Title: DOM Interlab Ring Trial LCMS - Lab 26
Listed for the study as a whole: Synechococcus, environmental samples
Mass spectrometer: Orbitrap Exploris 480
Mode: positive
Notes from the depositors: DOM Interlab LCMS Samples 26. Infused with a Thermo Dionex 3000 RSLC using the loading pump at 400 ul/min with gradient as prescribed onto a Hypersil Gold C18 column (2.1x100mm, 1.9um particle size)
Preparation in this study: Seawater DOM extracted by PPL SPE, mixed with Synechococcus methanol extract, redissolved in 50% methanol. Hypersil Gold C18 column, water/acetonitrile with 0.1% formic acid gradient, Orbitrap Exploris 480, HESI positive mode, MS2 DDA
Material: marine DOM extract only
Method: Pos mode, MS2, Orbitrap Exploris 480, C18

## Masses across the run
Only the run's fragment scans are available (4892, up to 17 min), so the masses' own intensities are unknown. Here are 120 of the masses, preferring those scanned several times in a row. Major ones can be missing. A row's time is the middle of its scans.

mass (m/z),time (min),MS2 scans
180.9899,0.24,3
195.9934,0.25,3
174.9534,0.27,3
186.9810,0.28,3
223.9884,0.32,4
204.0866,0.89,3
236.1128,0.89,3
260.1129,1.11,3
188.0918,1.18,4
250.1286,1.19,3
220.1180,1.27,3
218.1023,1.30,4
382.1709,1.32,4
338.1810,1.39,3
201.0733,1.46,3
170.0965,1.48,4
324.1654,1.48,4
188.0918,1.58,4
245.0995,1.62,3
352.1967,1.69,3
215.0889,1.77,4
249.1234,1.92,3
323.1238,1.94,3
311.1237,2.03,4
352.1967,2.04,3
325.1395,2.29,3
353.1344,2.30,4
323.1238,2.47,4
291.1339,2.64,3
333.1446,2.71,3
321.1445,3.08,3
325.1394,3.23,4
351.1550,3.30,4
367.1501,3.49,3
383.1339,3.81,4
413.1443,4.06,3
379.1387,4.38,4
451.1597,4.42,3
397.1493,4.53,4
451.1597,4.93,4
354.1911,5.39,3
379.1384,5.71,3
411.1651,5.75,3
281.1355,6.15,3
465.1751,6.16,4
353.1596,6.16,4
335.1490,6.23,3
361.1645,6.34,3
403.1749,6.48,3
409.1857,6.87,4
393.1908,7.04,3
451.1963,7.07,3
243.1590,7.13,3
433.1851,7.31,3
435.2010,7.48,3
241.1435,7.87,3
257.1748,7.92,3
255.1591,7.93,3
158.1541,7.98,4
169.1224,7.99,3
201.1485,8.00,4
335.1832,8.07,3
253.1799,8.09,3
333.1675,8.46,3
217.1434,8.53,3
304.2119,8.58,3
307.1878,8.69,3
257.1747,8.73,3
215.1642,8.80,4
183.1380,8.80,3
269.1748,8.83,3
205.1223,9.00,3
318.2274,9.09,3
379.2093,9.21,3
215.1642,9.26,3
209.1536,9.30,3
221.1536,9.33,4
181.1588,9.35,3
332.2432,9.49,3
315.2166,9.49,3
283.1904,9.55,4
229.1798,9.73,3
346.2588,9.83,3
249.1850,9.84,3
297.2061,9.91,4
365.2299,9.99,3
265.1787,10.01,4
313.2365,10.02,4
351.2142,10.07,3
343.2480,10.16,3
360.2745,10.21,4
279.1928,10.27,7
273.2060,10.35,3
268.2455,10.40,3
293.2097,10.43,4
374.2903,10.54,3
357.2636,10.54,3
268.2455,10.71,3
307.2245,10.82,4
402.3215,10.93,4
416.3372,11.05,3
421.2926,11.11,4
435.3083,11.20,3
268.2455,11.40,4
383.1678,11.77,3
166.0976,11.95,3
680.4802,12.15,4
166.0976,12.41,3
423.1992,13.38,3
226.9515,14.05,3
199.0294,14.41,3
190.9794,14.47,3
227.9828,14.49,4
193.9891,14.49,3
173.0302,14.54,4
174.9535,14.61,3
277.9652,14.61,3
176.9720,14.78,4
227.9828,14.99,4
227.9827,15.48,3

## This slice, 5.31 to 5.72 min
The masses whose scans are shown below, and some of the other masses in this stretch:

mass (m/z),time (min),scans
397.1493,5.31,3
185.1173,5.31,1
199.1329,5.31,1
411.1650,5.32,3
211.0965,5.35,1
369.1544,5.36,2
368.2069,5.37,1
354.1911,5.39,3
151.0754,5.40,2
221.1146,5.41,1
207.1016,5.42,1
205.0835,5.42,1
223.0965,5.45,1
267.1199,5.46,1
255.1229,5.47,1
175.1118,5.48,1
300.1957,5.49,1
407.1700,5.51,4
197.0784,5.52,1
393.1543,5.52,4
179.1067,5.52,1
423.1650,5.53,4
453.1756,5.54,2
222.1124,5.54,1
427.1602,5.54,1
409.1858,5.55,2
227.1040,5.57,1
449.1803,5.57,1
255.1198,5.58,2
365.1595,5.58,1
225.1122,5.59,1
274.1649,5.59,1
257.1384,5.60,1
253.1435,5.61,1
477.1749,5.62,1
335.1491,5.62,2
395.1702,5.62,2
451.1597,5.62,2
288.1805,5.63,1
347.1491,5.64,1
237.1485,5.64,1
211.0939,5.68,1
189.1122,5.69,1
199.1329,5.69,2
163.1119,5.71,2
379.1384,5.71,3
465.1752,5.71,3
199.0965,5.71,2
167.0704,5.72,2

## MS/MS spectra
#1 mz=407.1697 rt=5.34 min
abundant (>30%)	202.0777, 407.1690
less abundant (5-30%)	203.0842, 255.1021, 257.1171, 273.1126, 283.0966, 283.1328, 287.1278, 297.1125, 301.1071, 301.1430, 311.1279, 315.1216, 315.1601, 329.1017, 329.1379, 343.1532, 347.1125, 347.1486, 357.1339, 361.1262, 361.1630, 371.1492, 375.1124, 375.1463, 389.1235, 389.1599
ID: Composition C21H27O8+; not identified further. Confidence 0.99.
Assigned peaks: 407.1690 C21H27O8+ precursor; 389.1599 C21H25O7+ (loss of H2O); 371.1492 C21H23O6+ (loss of 2 H2O); 357.1339 C20H21O6+; 347.1486 C19H23O6+ (loss of C2H4O2); 347.1125 C18H19O7+ (loss of C3H8O); 343.1532 C20H23O5+ (loss of CH2O2 + H2O); 329.1379 C19H21O5+ (loss of C2H6O3); 329.1017 C18H17O6+; 315.1601 C19H23O4+ (loss of C2H4O4); 311.1279 C19H19O4+; 301.1430 C18H21O4+; 301.1071 C17H17O5+; 297.1125 C18H17O4+; 287.1278 C17H19O4+; 283.1328 C18H19O3+; 273.1126 C16H17O4+; 257.1171 C16H17O3+; 255.1021 C16H15O3+

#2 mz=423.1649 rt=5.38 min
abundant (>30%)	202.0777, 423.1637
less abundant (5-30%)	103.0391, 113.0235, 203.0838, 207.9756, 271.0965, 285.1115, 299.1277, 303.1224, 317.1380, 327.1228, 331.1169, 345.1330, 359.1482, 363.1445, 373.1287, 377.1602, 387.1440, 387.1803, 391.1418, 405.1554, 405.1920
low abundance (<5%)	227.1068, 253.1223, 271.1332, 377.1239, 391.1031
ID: Ion C21H27O9+, likely [M+H]+ of C21H26O9; structure open. Confidence 0.74.
Assigned peaks: 423.1637 C21H27O9+ precursor; 405.1554 C21H25O8+ (loss of H2O); 387.1440 C21H23O7+ (loss of 2 H2O); 377.1602 C20H25O7+ (loss of CH2O2); 377.1239 C19H21O8+ (loss of C2H6O); 373.1287 C20H21O7+; 363.1445 C19H23O7+ (loss of C2H4O2); 359.1482 C20H23O6+ (loss of CH2O2 + H2O); 345.1330 C19H21O6+ (loss of C2H6O3); 331.1169 C18H19O6+ (loss of C3H8O3); 327.1228 C19H19O5+; 317.1380 C18H21O5+; 303.1224 C17H19O5+; 299.1277 C18H19O4+; 285.1115 C17H17O4+; 271.1332 C17H19O3+; 271.0965 C16H15O4+; 253.1223 C17H17O2+; 227.1068 C15H15O2+; 113.0235 C5H5O3+; 103.0391 C4H7O3+

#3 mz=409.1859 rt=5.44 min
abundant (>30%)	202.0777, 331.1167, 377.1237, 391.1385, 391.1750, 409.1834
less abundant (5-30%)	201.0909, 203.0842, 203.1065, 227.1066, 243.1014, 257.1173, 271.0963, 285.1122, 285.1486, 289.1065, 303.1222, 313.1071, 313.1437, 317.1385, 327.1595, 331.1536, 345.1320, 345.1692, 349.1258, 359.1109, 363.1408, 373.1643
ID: Ion C21H29O8+, likely [M+H]+ of C21H28O8; structure open. Confidence 0.92.
Assigned peaks: 409.1834 C21H29O8+ precursor; 391.1750 C21H27O7+ (loss of H2O); 373.1643 C21H25O6+ (loss of 2 H2O); 345.1692 C20H25O5+ (loss of CH2O2 + H2O); 331.1536 C19H23O5+ (loss of C2H6O3); 331.1167 C18H19O6+; 327.1595 C20H23O4+; 317.1385 C18H21O5+ (loss of C3H8O3); 313.1437 C19H21O4+; 313.1071 C18H17O5+; 303.1222 C17H19O5+; 289.1065 C16H17O5+; 285.1486 C18H21O3+; 257.1173 C16H17O3+; 243.1014 C15H15O3+; 227.1066 C15H15O2+; 203.1065 C13H15O2+; 201.0909 C13H13O2+

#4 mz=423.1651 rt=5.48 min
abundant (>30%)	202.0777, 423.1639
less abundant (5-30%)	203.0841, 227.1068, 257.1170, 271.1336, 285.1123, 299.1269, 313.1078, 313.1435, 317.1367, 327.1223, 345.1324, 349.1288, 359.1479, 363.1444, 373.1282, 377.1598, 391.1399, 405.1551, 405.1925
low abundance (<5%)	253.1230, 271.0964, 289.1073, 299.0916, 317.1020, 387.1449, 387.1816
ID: Ion C21H27O9+, likely [M+H]+ of C21H26O9; structure open. Confidence 0.87.
Assigned peaks: 423.1639 C21H27O9+ precursor; 405.1551 C21H25O8+ (loss of H2O); 391.1399 C20H23O8+ (loss of CH4O); 387.1449 C21H23O7+ (loss of 2 H2O); 377.1598 C20H25O7+ (loss of CH2O2); 373.1282 C20H21O7+; 363.1444 C19H23O7+ (loss of C2H4O2); 359.1479 C20H23O6+ (loss of CH2O2 + H2O); 349.1288 C18H21O7+ (loss of C3H6O2); 345.1324 C19H21O6+ (loss of C2H6O3); 327.1223 C19H19O5+; 317.1020 C17H17O6+; 313.1435 C19H21O4+; 313.1078 C18H17O5+; 299.1269 C18H19O4+; 289.1073 C16H17O5+; 285.1123 C17H17O4+; 271.1336 C17H19O3+; 271.0964 C16H15O4+; 257.1170 C16H17O3+; 253.1230 C17H17O2+; 227.1068 C15H15O2+

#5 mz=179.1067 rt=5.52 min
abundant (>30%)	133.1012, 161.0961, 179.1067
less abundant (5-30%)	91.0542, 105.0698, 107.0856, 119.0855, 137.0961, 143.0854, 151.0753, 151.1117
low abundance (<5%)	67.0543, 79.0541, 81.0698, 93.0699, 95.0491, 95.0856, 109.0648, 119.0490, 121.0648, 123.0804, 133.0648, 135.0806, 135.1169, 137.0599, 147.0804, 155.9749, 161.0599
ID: Composition C11H15O2+; not identified further. Confidence 1.00.
Assigned peaks: 179.1067 C11H15O2+ precursor; 161.0961 C11H13O+ (loss of H2O); 151.1117 C10H15O+ (loss of CO); 151.0753 C9H11O2+ (loss of C2H4); 147.0804 C10H11O+ (loss of CH4O); 143.0854 C11H11+ (loss of 2 H2O); 137.0961 C9H13O+ (loss of C2H2O); 137.0599 C8H9O2+ (loss of C3H6); 135.1169 C10H15+ (loss of CO2); 135.0806 C9H11O+ (loss of C2H4O); 133.1012 C10H13+ (loss of CH2O2); 133.0648 C9H9O+ (loss of C2H6O); 123.0804 C8H11O+ (loss of C3H4O); 121.0648 C8H9O+ (loss of C3H6O); 119.0855 C9H11+ (loss of C2H4O2); 119.0490 C8H7O+ (loss of C3H8O); 109.0648 C7H9O+ (loss of C4H6O); 107.0856 C8H11+ (loss of C3H4O2); 105.0698 C8H9+ (loss of C3H6O2); 95.0856 C7H11+ (loss of C4H4O2); 95.0491 C6H7O+ (loss of C5H8O); 93.0699 C7H9+ (loss of C4H6O2); 91.0542 C7H7+ (loss of C4H8O2); 81.0698 C6H9+ (loss of C5H6O2); 79.0541 C6H7+; 67.0543 C5H7+

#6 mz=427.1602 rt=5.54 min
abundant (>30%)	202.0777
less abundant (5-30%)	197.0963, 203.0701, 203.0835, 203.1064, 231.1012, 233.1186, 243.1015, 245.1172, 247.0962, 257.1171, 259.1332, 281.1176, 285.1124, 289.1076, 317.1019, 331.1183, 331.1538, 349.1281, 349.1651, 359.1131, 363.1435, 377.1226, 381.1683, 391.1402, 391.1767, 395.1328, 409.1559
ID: Composition C20H27O10+; not identified further. A better scan would help confirm this. Confidence 0.95.
Assigned peaks: 395.1328 C19H23O9+ (loss of CH4O); 377.1226 C19H21O8+; 363.1435 C19H23O7+ (loss of CH2O2 + H2O); 359.1131 C19H19O7+; 349.1651 C19H25O6+ (loss of CH2O4); 349.1281 C18H21O7+ (loss of C2H6O3); 331.1538 C19H23O5+ (loss of CH4O5); 331.1183 C18H19O6+; 317.1019 C17H17O6+; 289.1076 C16H17O5+; 285.1124 C17H17O4+; 281.1176 C18H17O3+; 259.1332 C16H19O3+; 257.1171 C16H17O3+; 247.0962 C14H15O4+; 245.1172 C15H17O3+; 243.1015 C15H15O3+; 231.1012 C14H15O3+; 203.1064 C13H15O2+; 197.0963 C14H13O+

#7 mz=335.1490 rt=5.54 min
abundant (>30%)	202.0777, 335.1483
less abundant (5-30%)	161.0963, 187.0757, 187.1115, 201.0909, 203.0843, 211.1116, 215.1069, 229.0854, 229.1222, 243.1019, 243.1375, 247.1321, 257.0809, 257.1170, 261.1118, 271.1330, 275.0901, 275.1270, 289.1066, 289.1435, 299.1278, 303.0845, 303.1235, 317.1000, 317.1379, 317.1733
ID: Composition C18H23O6+; not identified further. Confidence 0.99.
Assigned peaks: 335.1483 C18H23O6+ precursor; 317.1379 C18H21O5+ (loss of H2O); 303.1235 C17H19O5+ (loss of CH4O); 299.1278 C18H19O4+ (loss of 2 H2O); 289.1435 C17H21O4+ (loss of CH2O2); 289.1066 C16H17O5+ (loss of C2H6O); 275.1270 C16H19O4+ (loss of C2H4O2); 271.1330 C17H19O3+ (loss of CH2O2 + H2O); 261.1118 C15H17O4+ (loss of C3H6O2); 257.1170 C16H17O3+ (loss of C2H6O3); 257.0809 C15H13O4+; 247.1321 C15H19O3+ (loss of C3H4O3); 243.1375 C16H19O2+ (loss of C2H4O4); 243.1019 C15H15O3+ (loss of C3H8O3); 229.1222 C15H17O2+; 229.0854 C14H13O3+; 215.1069 C14H15O2+; 211.1116 C15H15O+; 201.0909 C13H13O2+; 187.1115 C13H15O+; 187.0757 C12H11O2+; 161.0963 C11H13O+

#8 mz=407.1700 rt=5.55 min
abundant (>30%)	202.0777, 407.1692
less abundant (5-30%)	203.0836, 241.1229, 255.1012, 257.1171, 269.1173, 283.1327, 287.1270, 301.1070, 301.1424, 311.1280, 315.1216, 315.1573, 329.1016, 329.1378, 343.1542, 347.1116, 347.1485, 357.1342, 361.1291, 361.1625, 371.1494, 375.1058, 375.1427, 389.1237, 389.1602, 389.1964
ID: Ion C21H27O8+, likely [M+H]+ of C21H26O8; structure open. Confidence 0.88.
Assigned peaks: 407.1692 C21H27O8+ precursor; 389.1602 C21H25O7+ (loss of H2O); 371.1494 C21H23O6+ (loss of 2 H2O); 361.1291 C19H21O7+ (loss of C2H6O); 357.1342 C20H21O6+; 347.1485 C19H23O6+ (loss of C2H4O2); 347.1116 C18H19O7+ (loss of C3H8O); 343.1542 C20H23O5+ (loss of CH2O2 + H2O); 329.1378 C19H21O5+ (loss of C2H6O3); 329.1016 C18H17O6+; 311.1280 C19H19O4+; 301.1070 C17H17O5+; 287.1270 C17H19O4+; 283.1327 C18H19O3+; 269.1173 C17H17O3+; 257.1171 C16H17O3+; 255.1012 C16H15O3+; 241.1229 C16H17O2+

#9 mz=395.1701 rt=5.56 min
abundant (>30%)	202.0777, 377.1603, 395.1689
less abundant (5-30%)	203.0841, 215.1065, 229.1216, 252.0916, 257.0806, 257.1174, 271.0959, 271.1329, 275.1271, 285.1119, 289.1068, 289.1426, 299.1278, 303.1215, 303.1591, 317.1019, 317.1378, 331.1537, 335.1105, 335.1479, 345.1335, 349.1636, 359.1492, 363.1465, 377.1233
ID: Ion C20H27O8+, likely [M+H]+ of C20H26O8; structure open. Confidence 0.93.
Assigned peaks: 395.1689 C20H27O8+ precursor; 377.1603 C20H25O7+ (loss of H2O); 359.1492 C20H23O6+ (loss of 2 H2O); 349.1636 C19H25O6+ (loss of CH2O2); 345.1335 C19H21O6+; 331.1537 C19H23O5+ (loss of CH2O2 + H2O); 317.1378 C18H21O5+ (loss of C2H6O3); 317.1019 C17H17O6+; 303.1591 C18H23O4+ (loss of C2H4O4); 299.1278 C18H19O4+; 289.1426 C17H21O4+; 289.1068 C16H17O5+; 285.1119 C17H17O4+; 275.1271 C16H19O4+; 271.1329 C17H19O3+; 257.1174 C16H17O3+; 229.1216 C15H17O2+; 215.1065 C14H15O2+

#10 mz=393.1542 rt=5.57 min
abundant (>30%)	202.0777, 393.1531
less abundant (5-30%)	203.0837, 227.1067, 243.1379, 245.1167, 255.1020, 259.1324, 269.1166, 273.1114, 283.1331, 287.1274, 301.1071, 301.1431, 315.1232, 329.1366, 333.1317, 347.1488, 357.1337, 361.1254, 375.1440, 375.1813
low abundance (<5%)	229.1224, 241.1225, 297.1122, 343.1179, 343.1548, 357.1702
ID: Ion C20H25O8+, likely [M+H]+ of C20H24O8; structure open. Confidence 0.86.
Assigned peaks: 393.1531 C20H25O8+ precursor; 375.1440 C20H23O7+ (loss of H2O); 357.1337 C20H21O6+ (loss of 2 H2O); 347.1488 C19H23O6+ (loss of CH2O2); 343.1179 C19H19O6+; 315.1232 C18H19O5+ (loss of C2H6O3); 301.1431 C18H21O4+ (loss of C2H4O4); 301.1071 C17H17O5+ (loss of C3H8O3); 297.1122 C18H17O4+; 287.1274 C17H19O4+; 283.1331 C18H19O3+; 273.1114 C16H17O4+; 269.1166 C17H17O3+; 259.1324 C16H19O3+; 255.1020 C16H15O3+; 245.1167 C15H17O3+; 243.1379 C16H19O2+; 241.1225 C16H17O2+; 229.1224 C15H17O2+; 227.1067 C15H15O2+

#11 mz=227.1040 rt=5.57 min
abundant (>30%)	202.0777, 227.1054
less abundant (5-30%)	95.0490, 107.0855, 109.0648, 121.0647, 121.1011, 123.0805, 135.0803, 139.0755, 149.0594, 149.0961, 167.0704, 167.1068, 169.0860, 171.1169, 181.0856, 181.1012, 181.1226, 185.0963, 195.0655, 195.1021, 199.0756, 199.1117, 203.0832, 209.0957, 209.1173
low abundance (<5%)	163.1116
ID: Ion formula probably C13H16NaO2+. Another ion of the same compound would help confirm this.

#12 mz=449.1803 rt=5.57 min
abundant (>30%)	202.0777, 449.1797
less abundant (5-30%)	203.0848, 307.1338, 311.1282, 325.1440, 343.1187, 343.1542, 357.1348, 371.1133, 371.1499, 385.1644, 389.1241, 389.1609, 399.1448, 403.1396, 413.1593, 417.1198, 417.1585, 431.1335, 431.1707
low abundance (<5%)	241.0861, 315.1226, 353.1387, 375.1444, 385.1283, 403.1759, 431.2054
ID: Composition C23H29O9+; not identified further. Confidence 0.97.
Assigned peaks: 449.1797 C23H29O9+ precursor; 431.1707 C23H27O8+ (loss of H2O); 413.1593 C23H25O7+ (loss of 2 H2O); 403.1759 C22H27O7+ (loss of CH2O2); 403.1396 C21H23O8+ (loss of C2H6O); 399.1448 C22H23O7+; 389.1241 C20H21O8+ (loss of C3H8O); 385.1644 C22H25O6+ (loss of CH2O2 + H2O); 385.1283 C21H21O7+; 375.1444 C20H23O7+ (loss of C3H6O2); 371.1499 C21H23O6+ (loss of C2H6O3); 371.1133 C20H19O7+; 353.1387 C21H21O5+; 343.1542 C20H23O5+; 343.1187 C19H19O6+; 325.1440 C20H21O4+; 315.1226 C18H19O5+; 311.1282 C19H19O4+; 307.1338 C20H19O3+; 241.0861 C15H13O3+

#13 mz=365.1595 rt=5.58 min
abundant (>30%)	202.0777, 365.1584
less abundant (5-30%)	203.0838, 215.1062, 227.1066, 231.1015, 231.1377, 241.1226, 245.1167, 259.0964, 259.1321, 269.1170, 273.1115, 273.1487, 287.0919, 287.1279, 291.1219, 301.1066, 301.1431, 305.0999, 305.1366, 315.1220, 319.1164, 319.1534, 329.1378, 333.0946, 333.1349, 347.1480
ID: Ion C19H25O7+, likely [M+H]+ of C19H24O7; structure open. Confidence 0.92.
Assigned peaks: 365.1584 C19H25O7+ precursor; 347.1480 C19H23O6+ (loss of H2O); 329.1378 C19H21O5+ (loss of 2 H2O); 319.1534 C18H23O5+ (loss of CH2O2); 315.1220 C18H19O5+; 301.1431 C18H21O4+ (loss of CH2O2 + H2O); 301.1066 C17H17O5+; 291.1219 C16H19O5+ (loss of C3H6O2); 287.1279 C17H19O4+ (loss of C2H6O3); 287.0919 C16H15O5+; 273.1487 C17H21O3+ (loss of C2H4O4); 273.1115 C16H17O4+ (loss of C3H8O3); 269.1170 C17H17O3+; 259.1321 C16H19O3+; 259.0964 C15H15O4+; 245.1167 C15H17O3+; 241.1226 C16H17O2+; 231.1377 C15H19O2+; 231.1015 C14H15O3+; 227.1066 C15H15O2+; 215.1062 C14H15O2+

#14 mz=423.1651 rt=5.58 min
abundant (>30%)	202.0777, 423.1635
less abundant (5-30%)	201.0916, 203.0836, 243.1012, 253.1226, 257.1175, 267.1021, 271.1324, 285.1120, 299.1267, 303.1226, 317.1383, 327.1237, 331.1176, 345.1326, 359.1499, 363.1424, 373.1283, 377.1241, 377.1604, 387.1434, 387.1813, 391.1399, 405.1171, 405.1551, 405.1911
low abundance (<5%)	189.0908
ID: Ion C21H27O9+, likely [M+H]+ of C21H26O9; structure open. Confidence 0.86.
Assigned peaks: 423.1635 C21H27O9+ precursor; 405.1551 C21H25O8+ (loss of H2O); 391.1399 C20H23O8+ (loss of CH4O); 387.1434 C21H23O7+ (loss of 2 H2O); 377.1604 C20H25O7+ (loss of CH2O2); 377.1241 C19H21O8+ (loss of C2H6O); 373.1283 C20H21O7+; 359.1499 C20H23O6+ (loss of CH2O2 + H2O); 345.1326 C19H21O6+ (loss of C2H6O3); 331.1176 C18H19O6+ (loss of C3H8O3); 327.1237 C19H19O5+; 317.1383 C18H21O5+; 303.1226 C17H19O5+; 285.1120 C17H17O4+; 271.1324 C17H19O3+; 257.1175 C16H17O3+; 253.1226 C17H17O2+; 243.1012 C15H15O3+; 201.0916 C13H13O2+; 189.0908 C12H13O2+

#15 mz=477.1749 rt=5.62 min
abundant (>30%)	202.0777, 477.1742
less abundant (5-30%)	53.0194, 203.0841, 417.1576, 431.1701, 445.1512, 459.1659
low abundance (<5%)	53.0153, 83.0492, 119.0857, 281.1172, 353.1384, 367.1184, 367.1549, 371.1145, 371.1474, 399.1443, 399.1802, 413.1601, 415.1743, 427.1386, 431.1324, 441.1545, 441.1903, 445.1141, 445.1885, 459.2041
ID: Precursor loses CH2O2 to 431.1701. Small ions: 119.0857 C9H11+, 83.0492 C5H7O+. Formula: undetermined. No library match.

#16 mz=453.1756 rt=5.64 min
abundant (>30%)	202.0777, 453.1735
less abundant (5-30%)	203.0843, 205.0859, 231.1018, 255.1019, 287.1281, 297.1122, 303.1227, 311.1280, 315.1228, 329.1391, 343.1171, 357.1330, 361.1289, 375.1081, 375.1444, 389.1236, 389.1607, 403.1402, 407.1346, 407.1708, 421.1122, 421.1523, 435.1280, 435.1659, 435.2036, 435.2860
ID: Ion C22H29O10+, likely [M+H]+ of C22H28O10; structure open. Confidence 0.82.
Assigned peaks: 453.1735 C22H29O10+ precursor; 435.1659 C22H27O9+ (loss of H2O); 407.1708 C21H27O8+ (loss of CH2O2); 407.1346 C20H23O9+ (loss of C2H6O); 389.1607 C21H25O7+ (loss of CH2O2 + H2O); 389.1236 C20H21O8+; 375.1444 C20H23O7+ (loss of C2H6O3); 375.1081 C19H19O8+; 361.1289 C19H21O7+ (loss of C3H8O3); 357.1330 C20H21O6+; 343.1171 C19H19O6+; 329.1391 C19H21O5+; 315.1228 C18H19O5+; 311.1280 C19H19O4+; 303.1227 C17H19O5+; 287.1281 C17H19O4+; 255.1019 C16H15O3+; 231.1018 C14H15O3+; 205.0859 C12H13O3+

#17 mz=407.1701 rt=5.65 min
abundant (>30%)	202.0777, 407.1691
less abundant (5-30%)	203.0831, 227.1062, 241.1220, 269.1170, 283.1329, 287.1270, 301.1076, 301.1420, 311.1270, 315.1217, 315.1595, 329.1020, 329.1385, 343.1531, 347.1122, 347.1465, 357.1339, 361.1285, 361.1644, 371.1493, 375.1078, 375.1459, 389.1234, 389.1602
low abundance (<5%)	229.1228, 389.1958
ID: Ion C21H27O8+, likely [M+H]+ of C21H26O8; structure open. Confidence 0.89.
Assigned peaks: 407.1691 C21H27O8+ precursor; 389.1602 C21H25O7+ (loss of H2O); 371.1493 C21H23O6+ (loss of 2 H2O); 361.1644 C20H25O6+ (loss of CH2O2); 361.1285 C19H21O7+ (loss of C2H6O); 357.1339 C20H21O6+; 347.1122 C18H19O7+ (loss of C3H8O); 343.1531 C20H23O5+ (loss of CH2O2 + H2O); 329.1385 C19H21O5+ (loss of C2H6O3); 329.1020 C18H17O6+; 315.1595 C19H23O4+ (loss of C2H4O4); 315.1217 C18H19O5+ (loss of C3H8O3); 311.1270 C19H19O4+; 301.1076 C17H17O5+; 287.1270 C17H19O4+; 283.1329 C18H19O3+; 269.1170 C17H17O3+; 241.1220 C16H17O2+; 229.1228 C15H17O2+; 227.1062 C15H15O2+

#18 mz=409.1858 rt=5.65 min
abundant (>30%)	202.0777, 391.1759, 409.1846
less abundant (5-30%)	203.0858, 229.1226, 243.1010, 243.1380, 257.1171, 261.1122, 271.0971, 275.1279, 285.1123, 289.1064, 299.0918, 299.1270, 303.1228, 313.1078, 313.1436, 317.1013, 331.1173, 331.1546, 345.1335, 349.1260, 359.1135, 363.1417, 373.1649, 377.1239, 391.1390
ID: Ion C21H29O8+, likely [M+H]+ of C21H28O8; structure open. Confidence 0.92.
Assigned peaks: 409.1846 C21H29O8+ precursor; 391.1759 C21H27O7+ (loss of H2O); 373.1649 C21H25O6+ (loss of 2 H2O); 345.1335 C19H21O6+; 331.1546 C19H23O5+ (loss of C2H6O3); 331.1173 C18H19O6+; 313.1436 C19H21O4+; 313.1078 C18H17O5+; 303.1228 C17H19O5+; 299.1270 C18H19O4+; 289.1064 C16H17O5+; 275.1279 C16H19O4+; 261.1122 C15H17O4+; 257.1171 C16H17O3+; 243.1380 C16H19O2+; 243.1010 C15H15O3+; 229.1226 C15H17O2+

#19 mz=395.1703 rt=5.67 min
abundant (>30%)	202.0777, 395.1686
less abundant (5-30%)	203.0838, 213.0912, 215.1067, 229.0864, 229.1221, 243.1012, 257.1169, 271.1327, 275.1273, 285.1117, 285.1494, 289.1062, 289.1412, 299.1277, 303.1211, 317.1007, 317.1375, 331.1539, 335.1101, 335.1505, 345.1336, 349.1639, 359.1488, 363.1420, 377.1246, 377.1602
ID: Ion C20H27O8+, likely [M+H]+ of C20H26O8; structure open. Confidence 0.93.
Assigned peaks: 395.1686 C20H27O8+ precursor; 377.1602 C20H25O7+ (loss of H2O); 359.1488 C20H23O6+ (loss of 2 H2O); 349.1639 C19H25O6+ (loss of CH2O2); 345.1336 C19H21O6+; 331.1539 C19H23O5+ (loss of CH2O2 + H2O); 317.1375 C18H21O5+ (loss of C2H6O3); 299.1277 C18H19O4+; 289.1062 C16H17O5+; 285.1494 C18H21O3+; 285.1117 C17H17O4+; 275.1273 C16H19O4+; 271.1327 C17H19O3+; 257.1169 C16H17O3+; 243.1012 C15H15O3+; 229.1221 C15H17O2+; 229.0864 C14H13O3+; 215.1067 C14H15O2+; 213.0912 C14H13O2+

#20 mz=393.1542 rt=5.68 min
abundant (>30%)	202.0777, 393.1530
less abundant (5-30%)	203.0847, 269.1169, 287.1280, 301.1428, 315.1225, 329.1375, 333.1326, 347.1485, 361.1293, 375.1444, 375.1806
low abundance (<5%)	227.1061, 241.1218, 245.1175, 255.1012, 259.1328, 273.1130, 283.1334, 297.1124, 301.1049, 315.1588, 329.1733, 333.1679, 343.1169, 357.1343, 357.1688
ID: Composition C20H25O8+; not identified further. Confidence 1.00.
Assigned peaks: 393.1530 C20H25O8+ precursor; 375.1444 C20H23O7+ (loss of H2O); 357.1343 C20H21O6+ (loss of 2 H2O); 347.1485 C19H23O6+ (loss of CH2O2); 343.1169 C19H19O6+; 333.1326 C18H21O6+ (loss of C2H4O2); 329.1375 C19H21O5+ (loss of CH2O2 + H2O); 315.1588 C19H23O4+ (loss of CH2O4); 315.1225 C18H19O5+ (loss of C2H6O3); 301.1428 C18H21O4+ (loss of C2H4O4); 297.1124 C18H17O4+; 287.1280 C17H19O4+; 283.1334 C18H19O3+; 273.1130 C16H17O4+; 269.1169 C17H17O3+; 259.1328 C16H19O3+; 255.1012 C16H15O3+; 245.1175 C15H17O3+; 241.1218 C16H17O2+; 227.1061 C15H15O2+

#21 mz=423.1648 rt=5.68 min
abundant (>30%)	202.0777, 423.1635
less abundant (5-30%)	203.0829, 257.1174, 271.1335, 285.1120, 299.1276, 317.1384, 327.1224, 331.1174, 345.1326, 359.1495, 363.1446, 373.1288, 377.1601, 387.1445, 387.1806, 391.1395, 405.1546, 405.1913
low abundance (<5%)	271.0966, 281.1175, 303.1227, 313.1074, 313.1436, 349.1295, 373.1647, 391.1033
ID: Ion C21H27O9+, likely [M+H]+ of C21H26O9; structure open. Confidence 0.87.
Assigned peaks: 423.1635 C21H27O9+ precursor; 405.1546 C21H25O8+ (loss of H2O); 391.1395 C20H23O8+ (loss of CH4O); 387.1445 C21H23O7+ (loss of 2 H2O); 377.1601 C20H25O7+ (loss of CH2O2); 373.1288 C20H21O7+; 363.1446 C19H23O7+ (loss of C2H4O2); 359.1495 C20H23O6+ (loss of CH2O2 + H2O); 345.1326 C19H21O6+ (loss of C2H6O3); 331.1174 C18H19O6+ (loss of C3H8O3); 327.1224 C19H19O5+; 317.1384 C18H21O5+; 313.1436 C19H21O4+; 313.1074 C18H17O5+; 303.1227 C17H19O5+; 299.1276 C18H19O4+; 285.1120 C17H17O4+; 281.1175 C18H17O3+; 271.1335 C17H19O3+; 271.0966 C16H15O4+; 257.1174 C16H17O3+

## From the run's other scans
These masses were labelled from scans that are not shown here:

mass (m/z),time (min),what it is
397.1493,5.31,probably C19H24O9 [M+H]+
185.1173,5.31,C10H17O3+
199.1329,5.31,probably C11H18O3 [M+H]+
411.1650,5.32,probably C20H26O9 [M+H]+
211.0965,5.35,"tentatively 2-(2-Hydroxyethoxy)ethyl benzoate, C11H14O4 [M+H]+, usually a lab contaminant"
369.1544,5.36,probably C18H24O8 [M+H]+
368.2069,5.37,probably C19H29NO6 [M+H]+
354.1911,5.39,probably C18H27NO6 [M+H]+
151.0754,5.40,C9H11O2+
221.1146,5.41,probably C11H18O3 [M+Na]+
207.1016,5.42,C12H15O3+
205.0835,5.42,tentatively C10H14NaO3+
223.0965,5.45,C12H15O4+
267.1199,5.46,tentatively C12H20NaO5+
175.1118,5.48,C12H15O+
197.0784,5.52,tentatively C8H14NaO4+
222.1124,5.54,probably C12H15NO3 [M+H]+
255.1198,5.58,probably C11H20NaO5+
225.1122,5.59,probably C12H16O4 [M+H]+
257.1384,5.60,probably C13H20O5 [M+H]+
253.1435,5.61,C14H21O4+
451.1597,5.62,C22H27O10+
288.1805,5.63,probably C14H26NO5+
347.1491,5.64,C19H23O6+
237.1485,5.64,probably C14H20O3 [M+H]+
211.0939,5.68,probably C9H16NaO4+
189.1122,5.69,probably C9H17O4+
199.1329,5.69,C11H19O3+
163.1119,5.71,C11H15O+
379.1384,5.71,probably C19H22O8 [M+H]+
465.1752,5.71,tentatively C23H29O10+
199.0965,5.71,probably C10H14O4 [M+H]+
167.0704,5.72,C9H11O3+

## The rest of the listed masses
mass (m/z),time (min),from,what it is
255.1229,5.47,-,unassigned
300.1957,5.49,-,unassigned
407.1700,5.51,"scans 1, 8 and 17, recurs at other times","probably C21H26O8 [M+H]+ (perhaps background, or a peak's tail)"
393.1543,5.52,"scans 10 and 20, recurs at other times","probably C20H24O8 [M+H]+ (perhaps background, or a peak's tail)"
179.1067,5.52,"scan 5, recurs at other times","C11H15O2+ (perhaps background, or a peak's tail)"
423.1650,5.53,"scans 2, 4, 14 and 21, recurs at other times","probably C21H26O9 [M+H]+ (perhaps background, or a peak's tail)"
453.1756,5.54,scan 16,probably C22H28O10 [M+H]+
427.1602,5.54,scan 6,probably C20H27O10+
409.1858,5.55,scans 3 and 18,probably C21H28O8 [M+H]+
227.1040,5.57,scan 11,tentatively C13H16NaO2+
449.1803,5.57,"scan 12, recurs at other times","C23H29O9+ (perhaps background, or a peak's tail)"
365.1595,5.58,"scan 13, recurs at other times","probably C19H24O7 [M+H]+ (perhaps background, or a peak's tail)"
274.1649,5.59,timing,probably [M+NH4]+ of the molecule that gives 257.1384 (C13H20O5)
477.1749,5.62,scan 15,unassigned
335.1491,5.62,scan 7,C18H23O6+
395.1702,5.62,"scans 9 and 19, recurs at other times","probably C20H26O8 [M+H]+ (perhaps background, or a peak's tail)"

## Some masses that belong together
- At 5.60 min, 2 masses probably come from one molecule, C13H20O5: 257.1384 [M+H]+ and 274.1649 [M+NH4]+.